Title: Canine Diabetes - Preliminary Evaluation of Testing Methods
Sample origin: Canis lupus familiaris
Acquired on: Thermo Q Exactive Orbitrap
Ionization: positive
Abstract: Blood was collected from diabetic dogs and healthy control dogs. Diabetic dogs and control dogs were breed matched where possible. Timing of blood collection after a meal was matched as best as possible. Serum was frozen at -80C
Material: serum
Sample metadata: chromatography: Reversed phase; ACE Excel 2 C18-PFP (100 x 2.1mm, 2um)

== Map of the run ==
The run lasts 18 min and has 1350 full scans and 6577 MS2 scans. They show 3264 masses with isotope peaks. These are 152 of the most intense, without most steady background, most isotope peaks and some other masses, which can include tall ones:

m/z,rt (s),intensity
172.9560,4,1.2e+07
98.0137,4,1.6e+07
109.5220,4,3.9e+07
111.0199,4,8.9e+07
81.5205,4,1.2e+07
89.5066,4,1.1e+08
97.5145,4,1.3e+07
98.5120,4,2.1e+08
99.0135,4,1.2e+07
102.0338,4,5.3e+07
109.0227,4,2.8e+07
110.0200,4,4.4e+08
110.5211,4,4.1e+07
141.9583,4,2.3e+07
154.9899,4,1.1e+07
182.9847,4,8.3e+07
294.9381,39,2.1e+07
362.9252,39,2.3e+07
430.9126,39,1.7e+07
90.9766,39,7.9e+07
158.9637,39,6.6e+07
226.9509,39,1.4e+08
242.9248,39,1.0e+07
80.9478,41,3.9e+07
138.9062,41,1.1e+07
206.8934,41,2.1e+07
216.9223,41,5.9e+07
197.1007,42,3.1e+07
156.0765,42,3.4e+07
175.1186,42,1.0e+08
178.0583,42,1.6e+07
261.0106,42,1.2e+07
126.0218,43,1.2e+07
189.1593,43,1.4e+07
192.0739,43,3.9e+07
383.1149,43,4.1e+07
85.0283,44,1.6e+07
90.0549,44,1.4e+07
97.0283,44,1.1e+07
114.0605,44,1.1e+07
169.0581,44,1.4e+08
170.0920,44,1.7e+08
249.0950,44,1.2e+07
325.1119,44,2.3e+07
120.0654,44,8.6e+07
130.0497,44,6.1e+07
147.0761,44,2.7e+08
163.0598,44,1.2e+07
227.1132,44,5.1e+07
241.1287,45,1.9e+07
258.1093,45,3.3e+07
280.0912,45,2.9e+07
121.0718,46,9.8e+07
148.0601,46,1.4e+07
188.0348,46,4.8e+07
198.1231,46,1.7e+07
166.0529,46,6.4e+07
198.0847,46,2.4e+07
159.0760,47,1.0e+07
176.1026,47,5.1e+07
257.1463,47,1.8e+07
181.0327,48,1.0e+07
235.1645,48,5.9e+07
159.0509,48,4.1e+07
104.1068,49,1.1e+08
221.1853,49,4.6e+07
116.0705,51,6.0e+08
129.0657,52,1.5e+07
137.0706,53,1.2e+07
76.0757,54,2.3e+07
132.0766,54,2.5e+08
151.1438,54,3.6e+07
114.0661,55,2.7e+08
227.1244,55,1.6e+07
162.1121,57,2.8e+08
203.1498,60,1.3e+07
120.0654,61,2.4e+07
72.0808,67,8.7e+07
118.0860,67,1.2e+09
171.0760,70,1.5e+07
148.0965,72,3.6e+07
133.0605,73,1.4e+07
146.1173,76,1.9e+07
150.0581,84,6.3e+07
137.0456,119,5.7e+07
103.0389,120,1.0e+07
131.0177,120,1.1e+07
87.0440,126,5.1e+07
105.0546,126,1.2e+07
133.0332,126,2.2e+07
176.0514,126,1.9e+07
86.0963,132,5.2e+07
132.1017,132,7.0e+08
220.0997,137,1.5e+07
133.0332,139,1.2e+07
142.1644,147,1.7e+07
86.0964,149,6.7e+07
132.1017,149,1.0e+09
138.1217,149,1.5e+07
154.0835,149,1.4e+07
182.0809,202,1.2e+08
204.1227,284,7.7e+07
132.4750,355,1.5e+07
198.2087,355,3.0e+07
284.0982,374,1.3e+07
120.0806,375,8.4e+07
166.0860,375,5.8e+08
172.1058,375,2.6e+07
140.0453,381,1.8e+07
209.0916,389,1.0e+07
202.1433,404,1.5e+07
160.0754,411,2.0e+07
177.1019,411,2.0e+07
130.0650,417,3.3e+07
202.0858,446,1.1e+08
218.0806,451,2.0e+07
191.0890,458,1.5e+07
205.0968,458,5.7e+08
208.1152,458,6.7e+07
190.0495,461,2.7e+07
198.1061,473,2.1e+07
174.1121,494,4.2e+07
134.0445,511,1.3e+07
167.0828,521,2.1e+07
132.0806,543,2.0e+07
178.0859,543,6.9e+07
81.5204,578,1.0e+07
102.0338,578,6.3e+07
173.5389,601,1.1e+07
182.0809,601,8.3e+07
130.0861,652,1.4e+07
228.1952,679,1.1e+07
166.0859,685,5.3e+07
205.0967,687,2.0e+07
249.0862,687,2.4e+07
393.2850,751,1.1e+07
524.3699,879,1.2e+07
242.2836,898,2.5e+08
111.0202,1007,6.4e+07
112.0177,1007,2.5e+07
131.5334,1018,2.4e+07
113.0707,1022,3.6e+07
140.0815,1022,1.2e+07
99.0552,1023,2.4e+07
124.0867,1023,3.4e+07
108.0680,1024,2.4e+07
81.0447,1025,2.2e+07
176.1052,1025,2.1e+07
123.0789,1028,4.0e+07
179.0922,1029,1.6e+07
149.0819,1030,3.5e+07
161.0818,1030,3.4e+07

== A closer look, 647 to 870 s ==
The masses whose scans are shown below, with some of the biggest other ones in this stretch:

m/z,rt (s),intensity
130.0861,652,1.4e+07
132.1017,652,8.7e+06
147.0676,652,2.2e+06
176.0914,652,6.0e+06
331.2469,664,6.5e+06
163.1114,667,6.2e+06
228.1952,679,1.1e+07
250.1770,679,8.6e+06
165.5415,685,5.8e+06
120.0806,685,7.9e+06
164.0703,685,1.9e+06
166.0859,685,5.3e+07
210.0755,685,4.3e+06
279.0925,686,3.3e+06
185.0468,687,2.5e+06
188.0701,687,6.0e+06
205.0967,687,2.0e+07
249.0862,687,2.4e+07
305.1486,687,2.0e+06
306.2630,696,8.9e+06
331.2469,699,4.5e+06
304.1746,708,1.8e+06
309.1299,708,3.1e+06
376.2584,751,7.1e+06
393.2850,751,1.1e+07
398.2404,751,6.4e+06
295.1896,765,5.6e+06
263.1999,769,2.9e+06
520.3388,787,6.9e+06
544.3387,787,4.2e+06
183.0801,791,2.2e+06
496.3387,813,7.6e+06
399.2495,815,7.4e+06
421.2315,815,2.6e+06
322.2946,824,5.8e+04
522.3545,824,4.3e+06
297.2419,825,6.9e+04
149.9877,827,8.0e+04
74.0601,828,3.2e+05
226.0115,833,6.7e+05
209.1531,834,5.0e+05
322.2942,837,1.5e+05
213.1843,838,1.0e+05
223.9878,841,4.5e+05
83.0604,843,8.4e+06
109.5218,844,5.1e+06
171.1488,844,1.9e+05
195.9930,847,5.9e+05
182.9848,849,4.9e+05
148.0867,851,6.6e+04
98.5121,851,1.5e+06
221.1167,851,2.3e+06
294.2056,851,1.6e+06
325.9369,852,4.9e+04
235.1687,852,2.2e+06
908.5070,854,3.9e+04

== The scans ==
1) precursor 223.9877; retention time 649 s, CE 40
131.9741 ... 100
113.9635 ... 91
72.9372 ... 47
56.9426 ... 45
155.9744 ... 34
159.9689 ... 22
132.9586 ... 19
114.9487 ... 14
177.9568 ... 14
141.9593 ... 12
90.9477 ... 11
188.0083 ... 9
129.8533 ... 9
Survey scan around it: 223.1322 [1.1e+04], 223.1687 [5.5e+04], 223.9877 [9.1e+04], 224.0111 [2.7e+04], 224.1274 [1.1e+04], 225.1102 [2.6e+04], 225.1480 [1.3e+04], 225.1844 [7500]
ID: Reads as inorganic or metal-containing ion. Confidence 0.80.

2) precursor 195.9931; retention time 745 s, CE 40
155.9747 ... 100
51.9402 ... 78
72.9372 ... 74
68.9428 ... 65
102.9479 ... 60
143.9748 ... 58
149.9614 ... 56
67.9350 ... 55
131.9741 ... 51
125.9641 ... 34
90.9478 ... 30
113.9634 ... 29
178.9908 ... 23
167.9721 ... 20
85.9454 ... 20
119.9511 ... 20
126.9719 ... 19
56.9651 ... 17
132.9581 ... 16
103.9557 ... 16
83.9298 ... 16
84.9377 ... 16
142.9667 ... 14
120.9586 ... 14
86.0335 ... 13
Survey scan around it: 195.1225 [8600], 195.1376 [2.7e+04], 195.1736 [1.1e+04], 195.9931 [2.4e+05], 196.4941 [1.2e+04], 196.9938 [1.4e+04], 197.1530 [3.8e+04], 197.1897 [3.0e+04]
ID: Reads as inorganic or metal-containing ion. Confidence 0.80.

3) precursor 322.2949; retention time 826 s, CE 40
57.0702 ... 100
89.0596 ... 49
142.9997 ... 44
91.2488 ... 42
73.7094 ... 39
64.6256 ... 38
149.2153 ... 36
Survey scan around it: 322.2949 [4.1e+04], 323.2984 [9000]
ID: The ion is C17H40NO4+. This scan alone may not settle the call. Some main peaks are unassigned, so the spectrum may be mixed.

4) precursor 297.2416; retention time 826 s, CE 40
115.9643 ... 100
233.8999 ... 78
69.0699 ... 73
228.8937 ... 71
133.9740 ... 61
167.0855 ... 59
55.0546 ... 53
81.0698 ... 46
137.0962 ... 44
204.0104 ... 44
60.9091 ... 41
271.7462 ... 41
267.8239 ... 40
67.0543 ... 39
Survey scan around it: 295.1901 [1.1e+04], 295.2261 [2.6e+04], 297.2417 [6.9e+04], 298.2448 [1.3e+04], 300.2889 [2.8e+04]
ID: Tentative composition C18H33O3+. Some main peaks are unassigned, so the spectrum may be mixed.

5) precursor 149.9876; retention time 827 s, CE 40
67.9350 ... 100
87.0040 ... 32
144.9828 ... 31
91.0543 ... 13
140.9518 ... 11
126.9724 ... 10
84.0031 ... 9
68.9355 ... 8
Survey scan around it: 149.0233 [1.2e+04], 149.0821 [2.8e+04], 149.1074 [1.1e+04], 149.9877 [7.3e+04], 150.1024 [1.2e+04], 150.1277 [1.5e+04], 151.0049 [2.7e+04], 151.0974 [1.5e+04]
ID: Reads as inorganic or metal-containing ion. Confidence 0.80.

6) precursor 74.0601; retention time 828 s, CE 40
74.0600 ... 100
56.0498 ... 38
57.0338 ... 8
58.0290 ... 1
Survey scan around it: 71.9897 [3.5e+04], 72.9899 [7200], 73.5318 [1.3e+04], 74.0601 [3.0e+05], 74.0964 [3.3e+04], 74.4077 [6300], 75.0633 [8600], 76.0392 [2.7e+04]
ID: The ion is C3H8NO+. This scan alone may not settle the call. Confidence 0.98.
Annotated peaks: 74.0600: C3H8NO+ precursor; 57.0338: C3H5O+ (loss of NH3); 56.0498: C3H6N+ (loss of H2O)
Candidates for C3H7NO [M+H]+, with the chance of each: Propanamide, CCC(N)=O, p=0.14; N-Methylacetamide, CNC(C)=O, p=0.11; 2-aminoprop-2-en-1-ol, C=C(N)CO, p=0.09; Aminoacetone, CC(=O)CN, p=0.08; Acetone oxime, CC(C)=NO, p=0.05; other, p=0.53

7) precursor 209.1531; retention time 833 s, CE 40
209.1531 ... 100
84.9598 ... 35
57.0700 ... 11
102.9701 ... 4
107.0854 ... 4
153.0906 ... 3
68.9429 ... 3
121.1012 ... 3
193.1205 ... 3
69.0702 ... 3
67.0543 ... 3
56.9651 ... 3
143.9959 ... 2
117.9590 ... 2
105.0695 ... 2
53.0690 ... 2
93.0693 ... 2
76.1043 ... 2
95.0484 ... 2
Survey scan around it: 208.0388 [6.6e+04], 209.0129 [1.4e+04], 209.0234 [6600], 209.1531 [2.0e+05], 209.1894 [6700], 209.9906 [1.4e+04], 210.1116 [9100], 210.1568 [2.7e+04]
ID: Tentative composition C13H21O2+.

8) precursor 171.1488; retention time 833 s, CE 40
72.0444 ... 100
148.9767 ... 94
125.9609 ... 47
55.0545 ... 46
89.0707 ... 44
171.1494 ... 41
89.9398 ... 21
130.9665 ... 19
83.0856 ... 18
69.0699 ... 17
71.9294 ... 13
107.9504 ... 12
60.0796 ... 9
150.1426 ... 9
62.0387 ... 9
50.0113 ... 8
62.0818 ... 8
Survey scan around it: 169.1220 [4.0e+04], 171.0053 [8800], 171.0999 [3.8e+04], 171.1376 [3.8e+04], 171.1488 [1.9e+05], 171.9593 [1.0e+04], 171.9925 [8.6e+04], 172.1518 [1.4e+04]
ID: Tentatively 3-Cyclohexyl-1,1-dimethylurea, CN(C)C(=O)NC1CCCCC1 or a related isomer (C9H18N2O, [M+H]+). Confidence 0.63.
Annotated peaks: 171.1494: C9H19N2O+ precursor; 89.0707: C3H9N2O+ (loss of C6H10); 83.0856: C6H11+ (loss of C3H8N2O); 72.0444: C3H6NO+ (loss of C6H13N); 69.0699: C5H9+; 55.0545: C4H7+
Candidates for C9H18N2O [M+H]+, with the chance of each: 3-Cyclohexyl-1,1-dimethylurea, CN(C)C(=O)NC1CCCCC1, p=0.42; other, p=0.58

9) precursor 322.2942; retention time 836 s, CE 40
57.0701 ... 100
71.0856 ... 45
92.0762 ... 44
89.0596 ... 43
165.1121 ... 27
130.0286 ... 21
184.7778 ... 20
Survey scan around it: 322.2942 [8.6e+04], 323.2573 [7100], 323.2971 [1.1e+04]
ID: Tentative composition C17H40NO4+. Confidence 0.71.
Annotated peaks: 165.1121: C7H17O4+; 71.0856: C5H11+; 57.0701: C4H9+
Candidates for C17H36O4 [M+NH4]+, with the chance of each: 2-[2-(2-undecoxyethoxy)ethoxy]ethanol, CCCCCCCCCCCOCCOCCOCCO, p=0.22; other, p=0.78

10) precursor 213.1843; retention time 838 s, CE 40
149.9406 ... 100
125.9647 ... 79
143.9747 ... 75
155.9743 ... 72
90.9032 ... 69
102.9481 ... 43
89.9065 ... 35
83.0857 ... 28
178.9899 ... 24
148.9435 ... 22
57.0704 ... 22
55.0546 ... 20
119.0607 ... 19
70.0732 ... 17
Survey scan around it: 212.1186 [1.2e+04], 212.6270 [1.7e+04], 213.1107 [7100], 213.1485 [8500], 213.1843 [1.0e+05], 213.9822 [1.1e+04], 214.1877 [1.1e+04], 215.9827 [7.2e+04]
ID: Reads as inorganic or metal-containing ion. This scan alone may not settle the call. Confidence 0.78.

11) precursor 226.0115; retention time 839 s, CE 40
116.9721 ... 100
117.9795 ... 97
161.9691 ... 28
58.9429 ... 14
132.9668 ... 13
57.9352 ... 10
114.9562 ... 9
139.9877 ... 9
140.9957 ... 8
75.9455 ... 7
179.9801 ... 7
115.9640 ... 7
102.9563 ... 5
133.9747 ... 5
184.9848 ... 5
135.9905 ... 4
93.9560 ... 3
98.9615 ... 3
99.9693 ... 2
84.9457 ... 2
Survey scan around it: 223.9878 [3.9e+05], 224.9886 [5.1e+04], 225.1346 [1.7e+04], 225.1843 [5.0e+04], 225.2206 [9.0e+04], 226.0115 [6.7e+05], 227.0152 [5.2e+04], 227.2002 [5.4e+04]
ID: Reads as inorganic or metal-containing ion. Confidence 0.80.

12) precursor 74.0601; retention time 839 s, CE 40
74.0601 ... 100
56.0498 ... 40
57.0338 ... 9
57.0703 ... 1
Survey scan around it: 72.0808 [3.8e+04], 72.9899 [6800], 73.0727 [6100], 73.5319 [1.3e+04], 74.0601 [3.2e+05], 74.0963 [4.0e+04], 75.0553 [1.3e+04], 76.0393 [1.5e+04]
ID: Ion C3H8NO+, likely [M+H]+ of C3H7NO; structure open. This scan alone may not settle the call. Confidence 0.85.
Annotated peaks: 74.0601: C3H8NO+ precursor; 57.0338: C3H5O+ (loss of NH3); 56.0498: C3H6N+ (loss of H2O)
Candidates for C3H7NO [M+H]+, with the chance of each: Aminoacetone, CC(=O)CN, p=0.46; other, p=0.54

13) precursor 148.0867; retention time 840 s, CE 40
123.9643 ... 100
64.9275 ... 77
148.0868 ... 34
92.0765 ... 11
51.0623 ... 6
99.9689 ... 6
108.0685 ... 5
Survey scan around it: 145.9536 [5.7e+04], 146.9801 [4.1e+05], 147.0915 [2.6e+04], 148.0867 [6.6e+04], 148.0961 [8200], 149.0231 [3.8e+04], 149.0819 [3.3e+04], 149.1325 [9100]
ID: Reads as inorganic or metal-containing ion. Confidence 0.80.

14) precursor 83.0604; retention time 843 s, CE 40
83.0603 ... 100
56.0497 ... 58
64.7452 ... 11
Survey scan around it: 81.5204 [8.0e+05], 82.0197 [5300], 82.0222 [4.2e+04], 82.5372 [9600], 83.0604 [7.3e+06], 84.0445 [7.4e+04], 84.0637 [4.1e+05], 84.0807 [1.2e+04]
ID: The ion is C4H7N2+. This scan alone may not settle the call. Confidence 0.98.
Annotated peaks: 83.0603: C4H7N2+ precursor; 56.0497: C3H6N+ (loss of HCN)
Candidates for C4H6N2 [M+H]+, with the chance of each: Fomepizole, Cc1cn[nH]c1, p=0.24; 2-(aziridin-1-yl)acetonitrile, N#CCN1CC1, p=0.04; 4-methylimidazole, Cc1cnc[nH]1, p=0.03; 2-aminobut-3-enenitrile, C=CC(N)C#N, p=0.03; other, p=0.66

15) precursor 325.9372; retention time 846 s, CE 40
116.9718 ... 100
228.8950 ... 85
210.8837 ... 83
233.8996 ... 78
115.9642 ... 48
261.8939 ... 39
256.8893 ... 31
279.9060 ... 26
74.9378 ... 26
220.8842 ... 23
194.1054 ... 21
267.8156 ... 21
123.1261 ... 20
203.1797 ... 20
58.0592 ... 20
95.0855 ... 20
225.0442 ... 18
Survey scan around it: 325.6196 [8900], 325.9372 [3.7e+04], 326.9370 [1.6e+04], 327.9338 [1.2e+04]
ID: Reads as inorganic or metal-containing ion. Confidence 0.80.

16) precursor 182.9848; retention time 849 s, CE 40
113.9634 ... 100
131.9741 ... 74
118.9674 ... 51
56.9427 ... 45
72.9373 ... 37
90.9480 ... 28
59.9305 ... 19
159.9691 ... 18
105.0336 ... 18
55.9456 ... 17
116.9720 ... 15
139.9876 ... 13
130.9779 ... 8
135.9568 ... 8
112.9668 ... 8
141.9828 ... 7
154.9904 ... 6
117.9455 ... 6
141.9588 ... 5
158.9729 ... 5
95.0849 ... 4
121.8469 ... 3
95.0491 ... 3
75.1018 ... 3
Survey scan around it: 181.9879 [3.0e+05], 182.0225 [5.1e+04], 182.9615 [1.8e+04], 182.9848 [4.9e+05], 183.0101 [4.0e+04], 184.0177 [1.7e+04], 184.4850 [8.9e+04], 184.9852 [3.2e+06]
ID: Reads as inorganic or metal-containing ion. Confidence 0.80.

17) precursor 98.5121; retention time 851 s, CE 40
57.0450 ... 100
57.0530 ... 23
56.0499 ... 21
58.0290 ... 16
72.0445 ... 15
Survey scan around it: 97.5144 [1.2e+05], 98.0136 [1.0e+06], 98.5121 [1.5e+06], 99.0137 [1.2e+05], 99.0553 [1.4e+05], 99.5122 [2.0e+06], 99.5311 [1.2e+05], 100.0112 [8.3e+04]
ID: No annotation.

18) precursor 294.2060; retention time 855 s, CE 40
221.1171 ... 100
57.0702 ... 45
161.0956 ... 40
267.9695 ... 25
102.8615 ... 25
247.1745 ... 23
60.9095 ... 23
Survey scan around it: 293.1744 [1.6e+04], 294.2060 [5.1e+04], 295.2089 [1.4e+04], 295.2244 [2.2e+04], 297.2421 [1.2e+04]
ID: The ion is C17H28NO3+. Confidence 1.00.
Annotated peaks: 221.1171: C13H17O3+ (loss of C4H11N); 161.0956: C11H13O+; 57.0702: C4H9+

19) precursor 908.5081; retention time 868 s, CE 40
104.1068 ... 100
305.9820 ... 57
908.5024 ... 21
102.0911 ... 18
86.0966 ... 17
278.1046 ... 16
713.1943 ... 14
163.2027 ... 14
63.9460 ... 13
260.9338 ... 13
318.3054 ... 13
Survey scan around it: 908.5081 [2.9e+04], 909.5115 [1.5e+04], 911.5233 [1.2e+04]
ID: Unknown.

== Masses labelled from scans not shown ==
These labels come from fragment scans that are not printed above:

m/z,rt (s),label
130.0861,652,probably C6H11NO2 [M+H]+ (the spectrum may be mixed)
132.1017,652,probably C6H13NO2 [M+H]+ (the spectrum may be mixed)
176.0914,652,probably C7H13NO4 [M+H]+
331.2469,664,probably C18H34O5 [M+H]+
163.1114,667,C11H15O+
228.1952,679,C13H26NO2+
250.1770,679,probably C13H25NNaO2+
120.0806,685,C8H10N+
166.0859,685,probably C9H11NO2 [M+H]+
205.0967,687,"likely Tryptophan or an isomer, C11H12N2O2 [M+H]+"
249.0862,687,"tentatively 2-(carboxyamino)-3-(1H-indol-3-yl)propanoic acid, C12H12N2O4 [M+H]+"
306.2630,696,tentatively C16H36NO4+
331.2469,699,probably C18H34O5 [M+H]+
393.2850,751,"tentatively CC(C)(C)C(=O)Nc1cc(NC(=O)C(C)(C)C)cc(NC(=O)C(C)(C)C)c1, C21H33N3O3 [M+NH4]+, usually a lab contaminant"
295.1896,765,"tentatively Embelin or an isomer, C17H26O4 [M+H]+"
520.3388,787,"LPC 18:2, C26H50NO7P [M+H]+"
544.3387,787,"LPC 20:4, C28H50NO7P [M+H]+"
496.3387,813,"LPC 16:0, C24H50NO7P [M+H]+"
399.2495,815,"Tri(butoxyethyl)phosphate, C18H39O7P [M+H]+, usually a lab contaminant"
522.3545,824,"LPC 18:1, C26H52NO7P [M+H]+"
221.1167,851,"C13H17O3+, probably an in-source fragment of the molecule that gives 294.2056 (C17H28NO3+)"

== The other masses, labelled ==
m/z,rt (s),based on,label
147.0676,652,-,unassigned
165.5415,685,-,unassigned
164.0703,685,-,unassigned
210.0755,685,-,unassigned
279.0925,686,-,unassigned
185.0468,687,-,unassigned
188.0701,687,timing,probably [M+H-NH3]+ of the molecule that gives 205.0967 (likely Tryptophan or an isomer)
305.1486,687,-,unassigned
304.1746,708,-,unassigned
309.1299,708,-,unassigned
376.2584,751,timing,"probably [M+H]+ of the molecule that gives 393.2850 (C21H33N3O3), usually a lab contaminant"
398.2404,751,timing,"probably [M+Na]+ of the molecule that gives 393.2850 (C21H33N3O3), usually a lab contaminant"
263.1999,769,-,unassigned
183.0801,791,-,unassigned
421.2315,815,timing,"probably [M+Na]+ of the molecule that gives 399.2495 (Tri(butoxyethyl)phosphate), usually a lab contaminant"
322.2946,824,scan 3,probably C17H40NO4+ (the spectrum may be mixed)
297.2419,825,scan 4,tentatively C18H33O3+ (the spectrum may be mixed)
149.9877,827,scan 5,probably an inorganic or metal-containing ion
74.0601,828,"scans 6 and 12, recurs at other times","probably C3H7NO [M+H]+ (perhaps background, or a peak's tail)"
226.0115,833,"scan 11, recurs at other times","probably an inorganic or metal-containing ion (perhaps background, or a peak's tail)"
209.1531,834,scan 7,tentatively C13H21O2+
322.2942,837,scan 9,tentatively C17H40NO4+
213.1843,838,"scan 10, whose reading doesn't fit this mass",unassigned
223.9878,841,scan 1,probably an inorganic or metal-containing ion
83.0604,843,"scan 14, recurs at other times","probably C4H7N2+ (perhaps background, or a peak's tail)"
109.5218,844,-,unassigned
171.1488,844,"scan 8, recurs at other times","tentatively 3-Cyclohexyl-1,1-dimethylurea or an isomer, C9H18N2O [M+H]+ (perhaps background, or a peak's tail)"
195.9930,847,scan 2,probably an inorganic or metal-containing ion
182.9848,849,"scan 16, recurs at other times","probably an inorganic or metal-containing ion (perhaps background, or a peak's tail)"
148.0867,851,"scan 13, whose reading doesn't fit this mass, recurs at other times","unassigned (perhaps background, or a peak's tail)"
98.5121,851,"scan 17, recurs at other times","unassigned (perhaps background, or a peak's tail)"
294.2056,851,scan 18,C17H28NO3+
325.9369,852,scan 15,probably an inorganic or metal-containing ion
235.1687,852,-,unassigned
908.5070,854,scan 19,unassigned

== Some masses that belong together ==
- At 687 s, 2 masses probably come from one molecule, likely Tryptophan or an isomer (C11H12N2O2): 205.0967 [M+H]+ and 188.0701 [M+H-NH3]+.
- At 751 s, 3 masses probably come from one molecule, tentatively CC(C)(C)C(=O)Nc1cc(NC(=O)C(C)(C)C)cc(NC(=O)C(C)(C)C)c1 (C21H33N3O3), usually a lab contaminant: 393.2850 [M+NH4]+, 376.2584 [M+H]+ and 398.2404 [M+Na]+.
- At 815 s, 2 masses probably come from one molecule, Tri(butoxyethyl)phosphate (C18H39O7P), usually a lab contaminant: 399.2495 [M+H]+ and 421.2315 [M+Na]+.